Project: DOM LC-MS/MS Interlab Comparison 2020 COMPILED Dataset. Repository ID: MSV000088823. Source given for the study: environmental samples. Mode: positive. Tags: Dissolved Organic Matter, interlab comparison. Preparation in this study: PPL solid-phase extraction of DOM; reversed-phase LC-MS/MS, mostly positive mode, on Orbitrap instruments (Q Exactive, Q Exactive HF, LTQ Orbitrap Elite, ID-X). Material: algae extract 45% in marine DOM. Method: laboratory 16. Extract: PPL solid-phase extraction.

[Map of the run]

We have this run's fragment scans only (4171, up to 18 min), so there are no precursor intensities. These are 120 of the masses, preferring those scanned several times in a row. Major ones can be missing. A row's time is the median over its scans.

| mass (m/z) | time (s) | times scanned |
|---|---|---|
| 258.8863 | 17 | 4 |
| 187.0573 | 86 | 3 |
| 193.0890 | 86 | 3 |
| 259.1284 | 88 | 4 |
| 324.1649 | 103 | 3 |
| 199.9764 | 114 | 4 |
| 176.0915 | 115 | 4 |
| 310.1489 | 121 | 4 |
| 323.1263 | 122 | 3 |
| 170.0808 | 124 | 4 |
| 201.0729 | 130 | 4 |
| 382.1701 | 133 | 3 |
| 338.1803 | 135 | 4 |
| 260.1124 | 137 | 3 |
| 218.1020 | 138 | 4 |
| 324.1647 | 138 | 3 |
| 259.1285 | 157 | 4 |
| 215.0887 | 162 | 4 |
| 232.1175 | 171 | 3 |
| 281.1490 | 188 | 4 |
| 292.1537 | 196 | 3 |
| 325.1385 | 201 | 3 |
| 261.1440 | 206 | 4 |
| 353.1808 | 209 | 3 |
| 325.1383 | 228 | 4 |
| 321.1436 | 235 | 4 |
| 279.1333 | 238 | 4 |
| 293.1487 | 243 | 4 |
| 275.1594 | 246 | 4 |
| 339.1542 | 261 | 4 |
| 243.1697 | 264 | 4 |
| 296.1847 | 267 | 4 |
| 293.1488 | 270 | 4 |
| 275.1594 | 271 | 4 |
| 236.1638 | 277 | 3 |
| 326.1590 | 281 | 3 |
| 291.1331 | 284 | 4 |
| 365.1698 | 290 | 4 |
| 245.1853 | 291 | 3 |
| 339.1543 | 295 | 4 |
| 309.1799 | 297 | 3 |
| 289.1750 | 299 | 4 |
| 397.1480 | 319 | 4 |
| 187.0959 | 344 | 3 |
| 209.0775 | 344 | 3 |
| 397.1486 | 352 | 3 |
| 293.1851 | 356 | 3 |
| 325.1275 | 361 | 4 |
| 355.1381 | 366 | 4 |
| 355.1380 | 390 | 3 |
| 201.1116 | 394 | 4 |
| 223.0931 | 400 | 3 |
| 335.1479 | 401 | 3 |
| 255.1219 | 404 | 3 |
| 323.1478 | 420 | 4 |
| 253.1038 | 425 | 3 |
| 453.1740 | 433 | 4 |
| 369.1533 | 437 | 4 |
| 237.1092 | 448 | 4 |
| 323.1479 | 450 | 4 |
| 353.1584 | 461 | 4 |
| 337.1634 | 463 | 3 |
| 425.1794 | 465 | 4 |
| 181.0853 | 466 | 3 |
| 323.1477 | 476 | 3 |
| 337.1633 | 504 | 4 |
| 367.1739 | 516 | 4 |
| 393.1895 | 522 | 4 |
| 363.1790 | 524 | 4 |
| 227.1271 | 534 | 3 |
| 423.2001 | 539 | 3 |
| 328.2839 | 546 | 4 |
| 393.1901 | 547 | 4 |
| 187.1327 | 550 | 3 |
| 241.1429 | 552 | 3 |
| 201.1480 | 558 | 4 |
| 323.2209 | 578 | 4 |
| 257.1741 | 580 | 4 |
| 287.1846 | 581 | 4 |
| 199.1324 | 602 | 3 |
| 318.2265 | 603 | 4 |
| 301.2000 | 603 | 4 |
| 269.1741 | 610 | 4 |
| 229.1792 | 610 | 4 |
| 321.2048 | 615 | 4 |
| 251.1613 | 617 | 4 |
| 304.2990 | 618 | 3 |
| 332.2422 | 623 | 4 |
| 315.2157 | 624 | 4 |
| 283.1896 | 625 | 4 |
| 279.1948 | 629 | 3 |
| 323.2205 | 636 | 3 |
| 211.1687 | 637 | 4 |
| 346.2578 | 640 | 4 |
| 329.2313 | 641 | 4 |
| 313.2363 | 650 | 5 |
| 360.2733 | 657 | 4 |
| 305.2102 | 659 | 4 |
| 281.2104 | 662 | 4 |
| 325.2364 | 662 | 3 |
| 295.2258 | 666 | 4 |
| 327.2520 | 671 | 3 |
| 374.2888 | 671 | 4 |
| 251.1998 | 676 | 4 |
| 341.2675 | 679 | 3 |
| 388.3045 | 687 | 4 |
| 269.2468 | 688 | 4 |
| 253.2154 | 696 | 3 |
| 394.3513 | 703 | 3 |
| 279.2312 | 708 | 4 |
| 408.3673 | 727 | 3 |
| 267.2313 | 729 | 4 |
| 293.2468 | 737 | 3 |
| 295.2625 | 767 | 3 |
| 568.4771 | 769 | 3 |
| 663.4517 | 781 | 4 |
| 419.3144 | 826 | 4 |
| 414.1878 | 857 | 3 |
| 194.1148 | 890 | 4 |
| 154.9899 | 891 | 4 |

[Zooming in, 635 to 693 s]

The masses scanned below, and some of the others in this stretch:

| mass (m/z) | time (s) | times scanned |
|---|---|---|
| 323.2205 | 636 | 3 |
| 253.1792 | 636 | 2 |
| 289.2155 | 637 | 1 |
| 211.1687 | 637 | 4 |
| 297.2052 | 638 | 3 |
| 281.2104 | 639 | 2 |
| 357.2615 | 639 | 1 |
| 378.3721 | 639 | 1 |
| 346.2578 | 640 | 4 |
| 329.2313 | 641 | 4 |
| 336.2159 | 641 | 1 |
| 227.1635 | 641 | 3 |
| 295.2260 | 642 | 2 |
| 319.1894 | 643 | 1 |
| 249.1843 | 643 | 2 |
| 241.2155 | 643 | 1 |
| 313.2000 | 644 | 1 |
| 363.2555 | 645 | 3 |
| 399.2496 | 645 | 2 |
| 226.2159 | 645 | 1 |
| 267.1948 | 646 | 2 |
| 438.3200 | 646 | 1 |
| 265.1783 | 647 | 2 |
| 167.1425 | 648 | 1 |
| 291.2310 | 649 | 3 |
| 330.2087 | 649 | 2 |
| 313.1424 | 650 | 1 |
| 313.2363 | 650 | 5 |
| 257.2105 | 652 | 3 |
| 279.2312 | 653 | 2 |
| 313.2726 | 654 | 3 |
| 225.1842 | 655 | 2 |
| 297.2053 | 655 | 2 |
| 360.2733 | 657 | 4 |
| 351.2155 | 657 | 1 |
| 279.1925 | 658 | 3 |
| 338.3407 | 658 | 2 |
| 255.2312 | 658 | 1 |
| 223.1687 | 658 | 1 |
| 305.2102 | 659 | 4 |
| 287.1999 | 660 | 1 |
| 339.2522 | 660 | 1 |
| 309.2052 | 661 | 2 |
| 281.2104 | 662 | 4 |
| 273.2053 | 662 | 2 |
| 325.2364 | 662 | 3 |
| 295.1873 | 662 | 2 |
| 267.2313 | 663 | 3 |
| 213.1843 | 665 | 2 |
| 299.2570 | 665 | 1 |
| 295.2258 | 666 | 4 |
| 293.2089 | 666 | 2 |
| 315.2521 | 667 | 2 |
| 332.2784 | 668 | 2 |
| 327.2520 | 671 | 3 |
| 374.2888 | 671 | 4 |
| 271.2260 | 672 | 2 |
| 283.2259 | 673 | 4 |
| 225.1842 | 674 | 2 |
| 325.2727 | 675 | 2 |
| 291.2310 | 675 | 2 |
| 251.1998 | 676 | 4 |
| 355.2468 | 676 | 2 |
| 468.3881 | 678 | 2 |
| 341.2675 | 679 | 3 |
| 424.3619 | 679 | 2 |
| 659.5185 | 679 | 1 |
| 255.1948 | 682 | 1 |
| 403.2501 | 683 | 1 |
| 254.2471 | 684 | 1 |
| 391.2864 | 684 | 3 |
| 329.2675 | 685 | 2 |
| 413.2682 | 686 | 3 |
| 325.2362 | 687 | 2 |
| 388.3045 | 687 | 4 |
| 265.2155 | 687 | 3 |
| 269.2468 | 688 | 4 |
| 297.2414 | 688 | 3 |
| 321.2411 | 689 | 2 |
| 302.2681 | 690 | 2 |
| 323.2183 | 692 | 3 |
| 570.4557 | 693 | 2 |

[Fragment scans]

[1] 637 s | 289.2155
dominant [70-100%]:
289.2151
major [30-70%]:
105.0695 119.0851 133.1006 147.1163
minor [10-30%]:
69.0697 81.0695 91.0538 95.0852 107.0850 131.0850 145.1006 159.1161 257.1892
Composition C19H29O2+; not identified further.
Fragment ions: m/z 69.0697 C5H9+; m/z 81.0695 C6H9+; m/z 91.0538 C7H7+; m/z 95.0852 C7H11+; m/z 105.0695 C8H9+; m/z 107.0850 C8H11+; m/z 119.0851 C9H11+; m/z 131.0850 C10H11+; m/z 133.1006 C10H13+; m/z 145.1006 C11H13+; m/z 147.1163 C11H15+; m/z 159.1161 C12H15+; m/z 257.1892 C18H25O+ (CH4O lost); m/z 289.2151 C19H29O2+ precursor

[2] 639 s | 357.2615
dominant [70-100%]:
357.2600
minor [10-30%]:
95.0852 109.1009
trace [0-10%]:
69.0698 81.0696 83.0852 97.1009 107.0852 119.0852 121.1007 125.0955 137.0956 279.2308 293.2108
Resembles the [M+H]+ spectrum of FA 18:1;O2 (m/z 315.2530); the precursor differs by +C2H2O. So [M+H]+ of C20H36O5. The link is tentative.
Fragment ions: m/z 69.0698 C5H9+; m/z 81.0696 C6H9+; m/z 83.0852 C6H11+; m/z 95.0852 C7H11+; m/z 97.1009 C7H13+; m/z 107.0852 C8H11+; m/z 109.1009 C8H13+; m/z 119.0852 C9H11+; m/z 121.1007 C9H13+; m/z 125.0955 C8H13O+; m/z 137.0956 C9H13O+; m/z 279.2308 C18H31O2+ (C2H6O3 lost); m/z 357.2600 C20H37O5+ precursor

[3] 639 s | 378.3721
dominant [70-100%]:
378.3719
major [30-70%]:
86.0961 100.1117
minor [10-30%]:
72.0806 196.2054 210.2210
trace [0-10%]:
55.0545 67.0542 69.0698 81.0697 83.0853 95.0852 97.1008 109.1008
Best ion formula, uncertain: C25H48NO+.
Fragment ions: m/z 55.0545 C4H7+; m/z 67.0542 C5H7+; m/z 69.0698 C5H9+; m/z 72.0806 C4H10N+; m/z 81.0697 C6H9+; m/z 83.0853 C6H11+; m/z 86.0961 C5H12N+; m/z 95.0852 C7H11+; m/z 97.1008 C7H13+; m/z 100.1117 C6H14N+; m/z 109.1008 C8H13+; m/z 196.2054 C13H26N+; m/z 210.2210 C14H28N+; m/z 378.3719 C25H48NO+ precursor

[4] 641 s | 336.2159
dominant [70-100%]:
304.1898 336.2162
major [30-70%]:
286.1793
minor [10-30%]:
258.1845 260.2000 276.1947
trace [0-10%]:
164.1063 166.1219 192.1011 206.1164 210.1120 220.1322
Composition C19H30NO4+; not identified further.
Fragment ions: m/z 164.1063 C10H14NO+; m/z 166.1219 C10H16NO+; m/z 192.1011 C11H14NO2+; m/z 206.1164 C12H16NO2+; m/z 210.1120 C11H16NO3+; m/z 220.1322 C13H18NO2+; m/z 258.1845 C17H24NO+ (C2H6O3 lost); m/z 260.2000 C17H26NO+ (C2H4O3 lost); m/z 276.1947 C17H26NO2+ (C2H4O2 lost); m/z 286.1793 C18H24NO2+; m/z 304.1898 C18H26NO3+ (CH4O lost); m/z 336.2162 C19H30NO4+ precursor

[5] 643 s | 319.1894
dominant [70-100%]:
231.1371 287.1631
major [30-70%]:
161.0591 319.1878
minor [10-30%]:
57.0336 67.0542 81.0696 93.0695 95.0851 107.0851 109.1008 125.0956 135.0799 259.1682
Composition C19H27O4+; not identified further.
Fragment ions: m/z 57.0336 C3H5O+; m/z 67.0542 C5H7+; m/z 81.0696 C6H9+; m/z 93.0695 C7H9+; m/z 95.0851 C7H11+; m/z 107.0851 C8H11+; m/z 109.1008 C8H13+; m/z 125.0956 C8H13O+; m/z 135.0799 C9H11O+; m/z 161.0591 C10H9O2+; m/z 231.1371 C15H19O2+ (C4H8O2 lost); m/z 259.1682 C17H23O2+ (C2H4O2 lost); m/z 287.1631 C18H23O3+ (CH4O lost); m/z 319.1878 C19H27O4+ precursor

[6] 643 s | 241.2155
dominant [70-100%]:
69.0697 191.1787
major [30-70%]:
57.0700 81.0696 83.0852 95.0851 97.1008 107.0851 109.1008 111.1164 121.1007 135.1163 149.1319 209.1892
C15H29O2+; most likely C15H28O2 as [M+H]+. No structure assigned. Likely class: Fatty Acyls.
Fragment ions: m/z 57.0700 C4H9+; m/z 69.0697 C5H9+; m/z 81.0696 C6H9+; m/z 83.0852 C6H11+; m/z 95.0851 C7H11+; m/z 97.1008 C7H13+; m/z 107.0851 C8H11+; m/z 109.1008 C8H13+; m/z 111.1164 C8H15+; m/z 121.1007 C9H13+; m/z 191.1787 C14H23+; m/z 209.1892 C14H25O+ (CH4O lost)

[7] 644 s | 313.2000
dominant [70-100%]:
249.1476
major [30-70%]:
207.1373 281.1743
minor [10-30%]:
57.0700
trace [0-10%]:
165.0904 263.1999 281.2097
Best ion formula, uncertain: C17H29O5+.
Fragment ions: m/z 57.0700 C4H9+; m/z 165.0904 C10H13O2+; m/z 207.1373 C13H19O2+; m/z 249.1476 C15H21O3+; m/z 281.1743 C16H25O4+ (CH4O lost)

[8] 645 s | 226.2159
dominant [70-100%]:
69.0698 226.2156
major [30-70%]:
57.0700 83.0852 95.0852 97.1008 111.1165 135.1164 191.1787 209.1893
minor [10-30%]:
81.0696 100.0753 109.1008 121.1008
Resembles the [M+H]+ spectrum of FA 18:1 amide (m/z 282.2791); the precursor differs by -C4H8. So [M+H]+ of C14H27NO. Most simply C4H8 fewer (shorter chain), position undetermined.
Fragment ions: m/z 57.0700 C4H9+; m/z 69.0698 C5H9+; m/z 81.0696 C6H9+; m/z 83.0852 C6H11+; m/z 95.0852 C7H11+; m/z 97.1008 C7H13+; m/z 100.0753 C5H10NO+; m/z 109.1008 C8H13+; m/z 111.1165 C8H15+; m/z 121.1008 C9H13+; m/z 191.1787 C14H23+ (H2O + NH3 lost); m/z 209.1893 C14H25O+ (NH3 lost); m/z 226.2156 C14H28NO+ precursor

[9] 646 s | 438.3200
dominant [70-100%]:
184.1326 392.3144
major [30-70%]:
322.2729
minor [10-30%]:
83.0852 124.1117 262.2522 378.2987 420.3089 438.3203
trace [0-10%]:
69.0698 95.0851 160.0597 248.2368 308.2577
C25H44NO5+; most likely C25H43NO5 as [M+H]+. No structure assigned.
Fragment ions: m/z 69.0698 C5H9+; m/z 83.0852 C6H11+; m/z 95.0851 C7H11+; m/z 124.1117 C8H14N+; m/z 160.0597 C6H10NO4+; m/z 184.1326 C10H18NO2+; m/z 248.2368 C17H30N+; m/z 262.2522 C18H32N+; m/z 308.2577 C19H34NO2+; m/z 322.2729 C20H36NO2+; m/z 378.2987 C23H40NO3+ (C2H4O2 lost); m/z 392.3144 C24H42NO3+ (CH2O2 lost); m/z 420.3089 C25H42NO4+ (H2O lost); m/z 438.3203 C25H44NO5+ precursor

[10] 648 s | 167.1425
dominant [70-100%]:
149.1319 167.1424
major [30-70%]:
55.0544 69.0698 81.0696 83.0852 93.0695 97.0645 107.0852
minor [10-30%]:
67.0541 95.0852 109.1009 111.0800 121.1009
Level 3: related to the [M+H-2H2O]+ ion of 12-Hydroxy lauric acid, O=C(O)CCCCCCCCCCCO, with -CH2 (-14.0157 Da). That gives C11H19O+.
Fragment ions: m/z 55.0544 C4H7+; m/z 67.0541 C5H7+; m/z 69.0698 C5H9+ (C6H10O lost); m/z 81.0696 C6H9+ (C5H10O lost); m/z 83.0852 C6H11+ (C5H8O lost); m/z 93.0695 C7H9+ (C4H10O lost); m/z 95.0852 C7H11+ (C4H8O lost); m/z 97.0645 C6H9O+ (C5H10 lost); m/z 107.0852 C8H11+ (C3H8O lost); m/z 109.1009 C8H13+ (C3H6O lost); m/z 111.0800 C7H11O+ (C4H8 lost); m/z 121.1009 C9H13+ (C2H6O lost); m/z 149.1319 C11H17+ (H2O lost); m/z 167.1424 C11H19O+ precursor

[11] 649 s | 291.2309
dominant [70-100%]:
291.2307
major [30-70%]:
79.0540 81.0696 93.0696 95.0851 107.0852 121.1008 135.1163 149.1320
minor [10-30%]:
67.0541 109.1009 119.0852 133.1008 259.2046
Composition C19H31O2+; not identified further. Likely class: Fatty Acyls.
Fragment ions: m/z 67.0541 C5H7+; m/z 79.0540 C6H7+; m/z 81.0696 C6H9+; m/z 93.0696 C7H9+; m/z 95.0851 C7H11+; m/z 107.0852 C8H11+; m/z 109.1009 C8H13+; m/z 119.0852 C9H11+; m/z 121.1008 C9H13+; m/z 133.1008 C10H13+; m/z 135.1163 C10H15+; m/z 149.1320 C11H17+; m/z 259.2046 C18H27O+ (CH4O lost); m/z 291.2307 C19H31O2+ precursor

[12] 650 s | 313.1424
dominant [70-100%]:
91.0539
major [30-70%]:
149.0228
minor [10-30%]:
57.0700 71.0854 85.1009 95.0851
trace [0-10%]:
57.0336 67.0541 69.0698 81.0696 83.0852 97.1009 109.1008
Composition C19H21O4+; not identified further. Likely class: Benzene and substituted derivatives.
Fragment ions: m/z 57.0336 C3H5O+; m/z 57.0700 C4H9+; m/z 67.0541 C5H7+; m/z 69.0698 C5H9+; m/z 71.0854 C5H11+; m/z 81.0696 C6H9+; m/z 83.0852 C6H11+; m/z 85.1009 C6H13+; m/z 91.0539 C7H7+; m/z 95.0851 C7H11+; m/z 97.1009 C7H13+; m/z 109.1008 C8H13+; m/z 149.0228 C8H5O3+

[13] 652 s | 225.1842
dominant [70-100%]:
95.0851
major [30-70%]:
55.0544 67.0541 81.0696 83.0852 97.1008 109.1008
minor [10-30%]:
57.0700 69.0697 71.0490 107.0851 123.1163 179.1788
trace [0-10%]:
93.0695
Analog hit: 9,10-Dihydroxystearic acid | CCCCCCCCC(O)C(O)CCCCCCCC(=O)O | [M+H-2H2O]+ | delta -56.0626 | -C4H8. Ion formula C14H25O2+. The link is tentative.
Fragment ions: m/z 55.0544 C4H7+; m/z 57.0700 C4H9+; m/z 67.0541 C5H7+; m/z 69.0697 C5H9+; m/z 81.0696 C6H9+; m/z 83.0852 C6H11+; m/z 93.0695 C7H9+; m/z 95.0851 C7H11+; m/z 97.1008 C7H13+; m/z 107.0851 C8H11+; m/z 109.1008 C8H13+; m/z 123.1163 C9H15+

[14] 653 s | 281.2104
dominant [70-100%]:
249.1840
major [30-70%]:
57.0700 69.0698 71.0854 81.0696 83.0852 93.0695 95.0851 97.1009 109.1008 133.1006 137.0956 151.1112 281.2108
Level 3: related to FA 18:3;O, with -CH2 (-14.0157 Da). Ion C17H29O3+, neutral C17H28O3. The formula is firmer than the structure.
Fragment ions: m/z 57.0700 C4H9+; m/z 69.0698 C5H9+; m/z 71.0854 C5H11+; m/z 81.0696 C6H9+; m/z 83.0852 C6H11+; m/z 93.0695 C7H9+; m/z 95.0851 C7H11+; m/z 97.1009 C7H13+; m/z 109.1008 C8H13+; m/z 133.1006 C10H13+; m/z 137.0956 C9H13O+; m/z 151.1112 C10H15O+; m/z 281.2108 C17H29O3+ precursor

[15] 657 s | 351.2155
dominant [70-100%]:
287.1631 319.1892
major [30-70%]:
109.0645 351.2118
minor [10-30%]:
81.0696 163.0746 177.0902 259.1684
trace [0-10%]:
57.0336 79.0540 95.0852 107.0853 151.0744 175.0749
Composition C20H31O5+; not identified further.
Fragment ions: m/z 57.0336 C3H5O+; m/z 79.0540 C6H7+; m/z 81.0696 C6H9+; m/z 95.0852 C7H11+; m/z 107.0853 C8H11+; m/z 109.0645 C7H9O+; m/z 151.0744 C9H11O2+; m/z 163.0746 C10H11O2+; m/z 175.0749 C11H11O2+; m/z 177.0902 C11H13O2+; m/z 259.1684 C17H23O2+ (C3H8O3 lost); m/z 287.1631 C18H23O3+; m/z 319.1892 C19H27O4+ (CH4O lost); m/z 351.2118 C20H31O5+ precursor

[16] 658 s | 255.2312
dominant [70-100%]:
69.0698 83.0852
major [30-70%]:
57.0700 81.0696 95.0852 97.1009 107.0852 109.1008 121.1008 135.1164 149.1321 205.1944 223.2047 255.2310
Composition C16H31O2+; not identified further.
Fragment ions: m/z 57.0700 C4H9+; m/z 69.0698 C5H9+; m/z 81.0696 C6H9+; m/z 83.0852 C6H11+; m/z 95.0852 C7H11+; m/z 97.1009 C7H13+; m/z 107.0852 C8H11+; m/z 109.1008 C8H13+; m/z 121.1008 C9H13+; m/z 135.1164 C10H15+; m/z 205.1944 C15H25+; m/z 223.2047 C15H27O+ (CH4O lost); m/z 255.2310 C16H31O2+ precursor

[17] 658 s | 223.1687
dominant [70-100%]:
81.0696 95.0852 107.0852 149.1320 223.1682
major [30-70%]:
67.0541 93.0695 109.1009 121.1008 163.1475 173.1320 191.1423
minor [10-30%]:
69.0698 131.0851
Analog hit: Walleminone | C=C1CC(O)C(O)C(C)C(=O)CC2C1CC2(C)C | [M+H-H2O]+ | delta -12.0000 | -C. Ion formula C14H23O2+. The scaffold is a hypothesis.
Fragment ions: m/z 67.0541 C5H7+; m/z 69.0698 C5H9+; m/z 81.0696 C6H9+; m/z 93.0695 C7H9+; m/z 95.0852 C7H11+; m/z 107.0852 C8H11+; m/z 109.1009 C8H13+; m/z 121.1008 C9H13+; m/z 149.1320 C11H17+ (C3H6O2 lost); m/z 163.1475 C12H19+ (C2H4O2 lost); m/z 173.1320 C13H17+; m/z 191.1423 C13H19O+ (CH4O lost); m/z 223.1682 C14H23O2+ precursor

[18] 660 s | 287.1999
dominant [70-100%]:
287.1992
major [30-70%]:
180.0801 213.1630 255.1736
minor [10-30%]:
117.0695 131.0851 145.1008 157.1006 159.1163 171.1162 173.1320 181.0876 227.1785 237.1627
Composition C19H27O2+; not identified further.
Fragment ions: m/z 117.0695 C9H9+; m/z 131.0851 C10H11+; m/z 145.1008 C11H13+; m/z 157.1006 C12H13+; m/z 159.1163 C12H15+; m/z 171.1162 C13H15+; m/z 173.1320 C13H17+; m/z 213.1630 C16H21+ (C3H6O2 lost); m/z 227.1785 C17H23+ (C2H4O2 lost); m/z 237.1627 C18H21+; m/z 255.1736 C18H23O+ (CH4O lost); m/z 287.1992 C19H27O2+ precursor

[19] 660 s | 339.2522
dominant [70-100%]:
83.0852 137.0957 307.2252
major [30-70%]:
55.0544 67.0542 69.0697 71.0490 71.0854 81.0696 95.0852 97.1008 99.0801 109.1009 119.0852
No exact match. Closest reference: FA 18:1;O methyl ester ([M+H-H2O]+ 295.2632), shifted by +43.9898 (+CO2). That gives C20H35O4+. Treat the relationship as a lead only.
Fragment ions: m/z 55.0544 C4H7+; m/z 67.0542 C5H7+; m/z 69.0697 C5H9+; m/z 71.0854 C5H11+; m/z 81.0696 C6H9+; m/z 83.0852 C6H11+; m/z 95.0852 C7H11+; m/z 97.1008 C7H13+; m/z 109.1009 C8H13+; m/z 119.0852 C9H11+; m/z 137.0957 C9H13O+; m/z 307.2252 C19H31O3+ (CH4O lost)

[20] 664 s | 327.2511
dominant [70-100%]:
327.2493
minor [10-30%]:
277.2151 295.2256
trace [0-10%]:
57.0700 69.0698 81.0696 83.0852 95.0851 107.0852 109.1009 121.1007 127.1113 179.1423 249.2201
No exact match. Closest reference: FA 18:1;O methyl ester ([M+H-H2O]+ 295.2632), shifted by +31.9898 (+O2). Ion formula C19H35O4+. The formula is firmer than the structure.
Fragment ions: m/z 57.0700 C4H9+; m/z 69.0698 C5H9+; m/z 81.0696 C6H9+; m/z 83.0852 C6H11+; m/z 95.0851 C7H11+; m/z 107.0852 C8H11+; m/z 109.1009 C8H13+; m/z 121.1007 C9H13+; m/z 179.1423 C12H19O+; m/z 277.2151 C18H29O2+; m/z 295.2256 C18H31O3+ (CH4O lost); m/z 327.2493 C19H35O4+ precursor

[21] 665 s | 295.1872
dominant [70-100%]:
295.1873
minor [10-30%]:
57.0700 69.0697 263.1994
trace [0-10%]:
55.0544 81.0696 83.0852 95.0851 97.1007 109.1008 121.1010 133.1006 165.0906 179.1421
Composition C15H28NaO4+; not identified further. Another ion of the same compound would help confirm this.
Fragment ions: m/z 55.0544 C4H7+; m/z 57.0700 C4H9+; m/z 69.0697 C5H9+; m/z 81.0696 C6H9+; m/z 83.0852 C6H11+; m/z 95.0851 C7H11+; m/z 97.1007 C7H13+; m/z 109.1008 C8H13+; m/z 121.1010 C9H13+; m/z 133.1006 C10H13+; m/z 179.1421 C12H19O+; m/z 295.1873 C15H28NaO4+ precursor

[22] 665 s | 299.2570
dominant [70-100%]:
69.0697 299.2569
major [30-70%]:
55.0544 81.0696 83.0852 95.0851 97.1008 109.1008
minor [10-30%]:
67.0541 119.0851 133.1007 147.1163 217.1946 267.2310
Composition C18H35O3+; not identified further.
Fragment ions: m/z 55.0544 C4H7+; m/z 67.0541 C5H7+; m/z 69.0697 C5H9+; m/z 81.0696 C6H9+; m/z 83.0852 C6H11+; m/z 95.0851 C7H11+; m/z 97.1008 C7H13+; m/z 109.1008 C8H13+; m/z 119.0851 C9H11+; m/z 133.1007 C10H13+; m/z 147.1163 C11H15+; m/z 217.1946 C16H25+; m/z 267.2310 C17H31O2+ (CH4O lost); m/z 299.2569 C18H35O3+ precursor

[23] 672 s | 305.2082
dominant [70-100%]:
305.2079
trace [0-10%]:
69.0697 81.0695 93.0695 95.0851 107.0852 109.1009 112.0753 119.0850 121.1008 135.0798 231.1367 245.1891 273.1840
Best ion formula, uncertain: C17H30NaO3+.
Fragment ions: m/z 69.0697 C5H9+; m/z 81.0695 C6H9+; m/z 93.0695 C7H9+; m/z 95.0851 C7H11+; m/z 107.0852 C8H11+; m/z 109.1009 C8H13+; m/z 119.0850 C9H11+; m/z 121.1008 C9H13+; m/z 135.0798 C9H11O+; m/z 245.1891 C17H25O+; m/z 305.2079 C17H30NaO3+ precursor

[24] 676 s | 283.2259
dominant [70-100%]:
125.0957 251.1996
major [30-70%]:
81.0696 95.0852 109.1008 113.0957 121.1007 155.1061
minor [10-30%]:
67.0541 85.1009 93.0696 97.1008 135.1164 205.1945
A weak lead: FA 16:2;O methyl ester, C17H30O3, [M+H]+.
Fragment ions: m/z 67.0541 C5H7+; m/z 81.0696 C6H9+; m/z 85.1009 C6H13+; m/z 93.0696 C7H9+; m/z 95.0852 C7H11+; m/z 97.1008 C7H13+; m/z 109.1008 C8H13+; m/z 113.0957 C7H13O+; m/z 121.1007 C9H13+; m/z 125.0957 C8H13O+; m/z 135.1164 C10H15+; m/z 155.1061 C9H15O2+; m/z 205.1945 C15H25+ (C2H6O3 lost); m/z 251.1996 C16H27O2+ (CH4O lost)

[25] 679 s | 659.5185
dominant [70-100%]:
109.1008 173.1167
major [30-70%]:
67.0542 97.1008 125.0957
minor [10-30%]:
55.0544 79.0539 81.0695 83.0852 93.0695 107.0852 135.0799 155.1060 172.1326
Best ion formula, uncertain: C36H71N2O8+. Another ion of the same compound would help confirm this.
Fragment ions: m/z 55.0544 C4H7+; m/z 67.0542 C5H7+; m/z 79.0539 C6H7+; m/z 81.0695 C6H9+; m/z 83.0852 C6H11+; m/z 93.0695 C7H9+; m/z 97.1008 C7H13+; m/z 107.0852 C8H11+; m/z 109.1008 C8H13+; m/z 125.0957 C8H13O+; m/z 135.0799 C9H11O+; m/z 155.1060 C9H15O2+; m/z 172.1326 C9H18NO2+; m/z 173.1167 C9H17O3+

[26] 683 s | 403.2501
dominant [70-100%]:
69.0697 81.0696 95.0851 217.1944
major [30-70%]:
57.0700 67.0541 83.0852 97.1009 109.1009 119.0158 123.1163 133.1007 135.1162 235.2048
Candidate ion formulas, none certain: C21H39O5S+, score 0.47. Fragments with one fitting formula: 135.1162 C10H15+, 133.1007 C10H13+, 123.1163 C9H15+, 109.1009 C8H13+, 97.1009 C7H13+, 95.0851 C7H11+, 83.0852 C6H11+, 81.0696 C6H9+, 69.0697 C5H9+, 67.0541 C5H7+, 57.0700 C4H9+.

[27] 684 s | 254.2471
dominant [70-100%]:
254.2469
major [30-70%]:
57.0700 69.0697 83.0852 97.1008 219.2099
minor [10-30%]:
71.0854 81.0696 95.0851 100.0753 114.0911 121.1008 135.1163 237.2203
C16H32NO+; most likely C16H31NO as [M+H]+. No structure assigned. Likely class: Fatty Acyls.
Fragment ions: m/z 57.0700 C4H9+; m/z 69.0697 C5H9+; m/z 71.0854 C5H11+; m/z 81.0696 C6H9+; m/z 83.0852 C6H11+; m/z 95.0851 C7H11+; m/z 97.1008 C7H13+; m/z 100.0753 C5H10NO+; m/z 114.0911 C6H12NO+; m/z 121.1008 C9H13+; m/z 135.1163 C10H15+; m/z 219.2099 C16H27+ (H2O + NH3 lost); m/z 237.2203 C16H29O+ (NH3 lost); m/z 254.2469 C16H32NO+ precursor

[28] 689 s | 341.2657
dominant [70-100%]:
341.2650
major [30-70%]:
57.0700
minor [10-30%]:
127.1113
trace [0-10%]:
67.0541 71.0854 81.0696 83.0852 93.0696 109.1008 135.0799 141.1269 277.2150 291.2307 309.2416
[M+Na]+ of C18H38O4; a weak lead is Triethylene Glycol Monododecyl Ether, CCCCCCCCCCCCOCCOCCOCCO or something close to it. Likely class: Organooxygen compounds. Another ion of the same compound would help confirm this.
Fragment ions: m/z 57.0700 C4H9+; m/z 67.0541 C5H7+; m/z 71.0854 C5H11+; m/z 81.0696 C6H9+; m/z 83.0852 C6H11+; m/z 93.0696 C7H9+; m/z 109.1008 C8H13+; m/z 127.1113 C8H15O+; m/z 141.1269 C9H17O+; m/z 341.2650 C18H38NaO4+ precursor

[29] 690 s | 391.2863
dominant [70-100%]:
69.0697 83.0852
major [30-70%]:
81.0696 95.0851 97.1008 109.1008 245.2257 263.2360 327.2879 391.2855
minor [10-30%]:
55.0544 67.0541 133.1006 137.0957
Candidate ion formulas, none certain: C21H43O4S+, score 0.47. Fragments with one fitting formula: 137.0957 C9H13O+, 133.1006 C10H13+, 109.1008 C8H13+, 97.1008 C7H13+, 95.0851 C7H11+, 83.0852 C6H11+, 81.0696 C6H9+, 69.0697 C5H9+, 67.0541 C5H7+, 55.0544 C4H7+.

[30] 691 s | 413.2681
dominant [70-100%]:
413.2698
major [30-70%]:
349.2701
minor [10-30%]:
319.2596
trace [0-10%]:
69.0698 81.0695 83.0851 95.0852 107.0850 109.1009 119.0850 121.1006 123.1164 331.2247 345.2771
Fragments with one fitting formula: 123.1164 C9H15+, 121.1006 C9H13+, 119.0850 C9H11+, 109.1009 C8H13+, 107.0850 C8H11+, 95.0852 C7H11+, 83.0851 C6H11+, 81.0695 C6H9+, 69.0698 C5H9+.

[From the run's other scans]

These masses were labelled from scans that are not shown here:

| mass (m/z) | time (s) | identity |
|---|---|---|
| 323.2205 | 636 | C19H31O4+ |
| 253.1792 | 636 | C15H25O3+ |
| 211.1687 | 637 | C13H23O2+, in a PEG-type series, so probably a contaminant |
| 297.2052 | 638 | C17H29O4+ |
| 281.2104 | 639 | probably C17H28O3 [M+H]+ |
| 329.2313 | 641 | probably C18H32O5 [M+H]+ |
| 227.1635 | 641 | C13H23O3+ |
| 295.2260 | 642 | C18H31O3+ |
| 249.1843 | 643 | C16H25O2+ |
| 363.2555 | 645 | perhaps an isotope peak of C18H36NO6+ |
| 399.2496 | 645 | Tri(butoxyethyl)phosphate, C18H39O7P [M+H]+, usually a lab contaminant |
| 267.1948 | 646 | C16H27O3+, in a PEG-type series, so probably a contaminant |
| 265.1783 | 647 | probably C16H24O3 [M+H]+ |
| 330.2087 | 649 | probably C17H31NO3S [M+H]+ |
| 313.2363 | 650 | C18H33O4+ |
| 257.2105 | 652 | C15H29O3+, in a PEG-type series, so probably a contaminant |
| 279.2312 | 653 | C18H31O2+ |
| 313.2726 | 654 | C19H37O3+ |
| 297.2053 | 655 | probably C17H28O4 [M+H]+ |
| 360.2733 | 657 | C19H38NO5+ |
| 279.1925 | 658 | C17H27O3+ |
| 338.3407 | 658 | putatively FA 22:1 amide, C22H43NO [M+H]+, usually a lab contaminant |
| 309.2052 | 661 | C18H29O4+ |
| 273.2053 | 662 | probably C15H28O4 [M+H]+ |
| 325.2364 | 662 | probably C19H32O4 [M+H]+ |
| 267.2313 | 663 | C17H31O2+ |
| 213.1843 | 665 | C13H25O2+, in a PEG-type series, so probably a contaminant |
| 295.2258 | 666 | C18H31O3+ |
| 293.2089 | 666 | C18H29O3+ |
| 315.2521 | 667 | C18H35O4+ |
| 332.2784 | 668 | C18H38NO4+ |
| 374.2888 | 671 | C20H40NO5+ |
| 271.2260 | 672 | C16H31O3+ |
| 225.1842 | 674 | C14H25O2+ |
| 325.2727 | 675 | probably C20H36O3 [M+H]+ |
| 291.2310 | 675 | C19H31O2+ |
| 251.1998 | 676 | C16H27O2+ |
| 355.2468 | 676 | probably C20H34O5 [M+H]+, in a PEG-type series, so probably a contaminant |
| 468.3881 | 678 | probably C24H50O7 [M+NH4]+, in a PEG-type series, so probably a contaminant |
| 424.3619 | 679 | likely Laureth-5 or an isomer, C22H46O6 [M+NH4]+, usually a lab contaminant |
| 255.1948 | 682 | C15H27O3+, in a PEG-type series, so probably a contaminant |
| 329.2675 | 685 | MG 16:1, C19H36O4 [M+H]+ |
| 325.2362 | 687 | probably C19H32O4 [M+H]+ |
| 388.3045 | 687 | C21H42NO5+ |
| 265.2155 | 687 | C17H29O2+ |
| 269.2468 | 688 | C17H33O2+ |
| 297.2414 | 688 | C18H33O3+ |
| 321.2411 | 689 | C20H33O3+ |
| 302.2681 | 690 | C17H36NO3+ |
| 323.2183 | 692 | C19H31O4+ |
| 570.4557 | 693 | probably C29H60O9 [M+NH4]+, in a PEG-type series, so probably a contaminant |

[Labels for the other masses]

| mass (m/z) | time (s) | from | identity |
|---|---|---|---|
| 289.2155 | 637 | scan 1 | C19H29O2+ |
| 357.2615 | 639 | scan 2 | probably C20H36O5 [M+H]+ |
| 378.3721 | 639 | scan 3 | tentatively C25H48NO+ |
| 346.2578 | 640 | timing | probably [M+NH4]+ of the molecule that gives 329.2313 (C18H32O5) |
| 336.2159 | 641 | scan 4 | C19H30NO4+ |
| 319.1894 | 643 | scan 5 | C19H27O4+ |
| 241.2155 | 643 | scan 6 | probably C15H28O2 [M+H]+ |
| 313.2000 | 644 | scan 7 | tentatively C17H29O5+ |
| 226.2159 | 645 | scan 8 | probably C14H27NO [M+H]+ |
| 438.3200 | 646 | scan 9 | probably C25H43NO5 [M+H]+ |
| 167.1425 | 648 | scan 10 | C11H19O+, in a PEG-type series, so probably a contaminant |
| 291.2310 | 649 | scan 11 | C19H31O2+ |
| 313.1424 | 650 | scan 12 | C19H21O4+ |
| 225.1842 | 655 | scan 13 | C14H25O2+ |
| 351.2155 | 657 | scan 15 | C20H31O5+ |
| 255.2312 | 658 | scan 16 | C16H31O2+ |
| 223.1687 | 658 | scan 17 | C14H23O2+, in a PEG-type series, so probably a contaminant |
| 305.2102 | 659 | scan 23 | tentatively C17H30NaO3+ |
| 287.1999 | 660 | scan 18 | C19H27O2+ |
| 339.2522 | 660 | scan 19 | C20H35O4+ |
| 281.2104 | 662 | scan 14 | C17H29O3+ |
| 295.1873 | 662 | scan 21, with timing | probably [M+Na]+ of the molecule that gives 273.2053 (C15H28O4) |
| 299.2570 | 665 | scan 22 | C18H35O3+ |
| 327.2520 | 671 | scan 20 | C19H35O4+ |
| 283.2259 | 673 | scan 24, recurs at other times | tentatively FA 16:2;O methyl ester, C17H30O3 [M+H]+ (perhaps background, or a peak's tail) |
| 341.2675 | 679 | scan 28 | tentatively Triethylene Glycol Monododecyl Ether or an isomer, C18H38O4 [M+Na]+, usually a lab contaminant |
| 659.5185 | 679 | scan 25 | tentatively C36H71N2O8+ |
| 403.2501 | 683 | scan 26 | unlabelled |
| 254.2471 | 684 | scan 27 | probably C16H31NO [M+H]+ |
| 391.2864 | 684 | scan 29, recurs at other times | unlabelled (perhaps background, or a peak's tail) |
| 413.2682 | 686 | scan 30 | unlabelled |

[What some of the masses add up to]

- At 641 s, 2 masses probably come from one molecule, C18H32O5: 329.2313 [M+H]+ and 346.2578 [M+NH4]+.
- At 662 s, 2 masses probably come from one molecule, C15H28O4: 273.2053 [M+H]+ and 295.1873 [M+Na]+.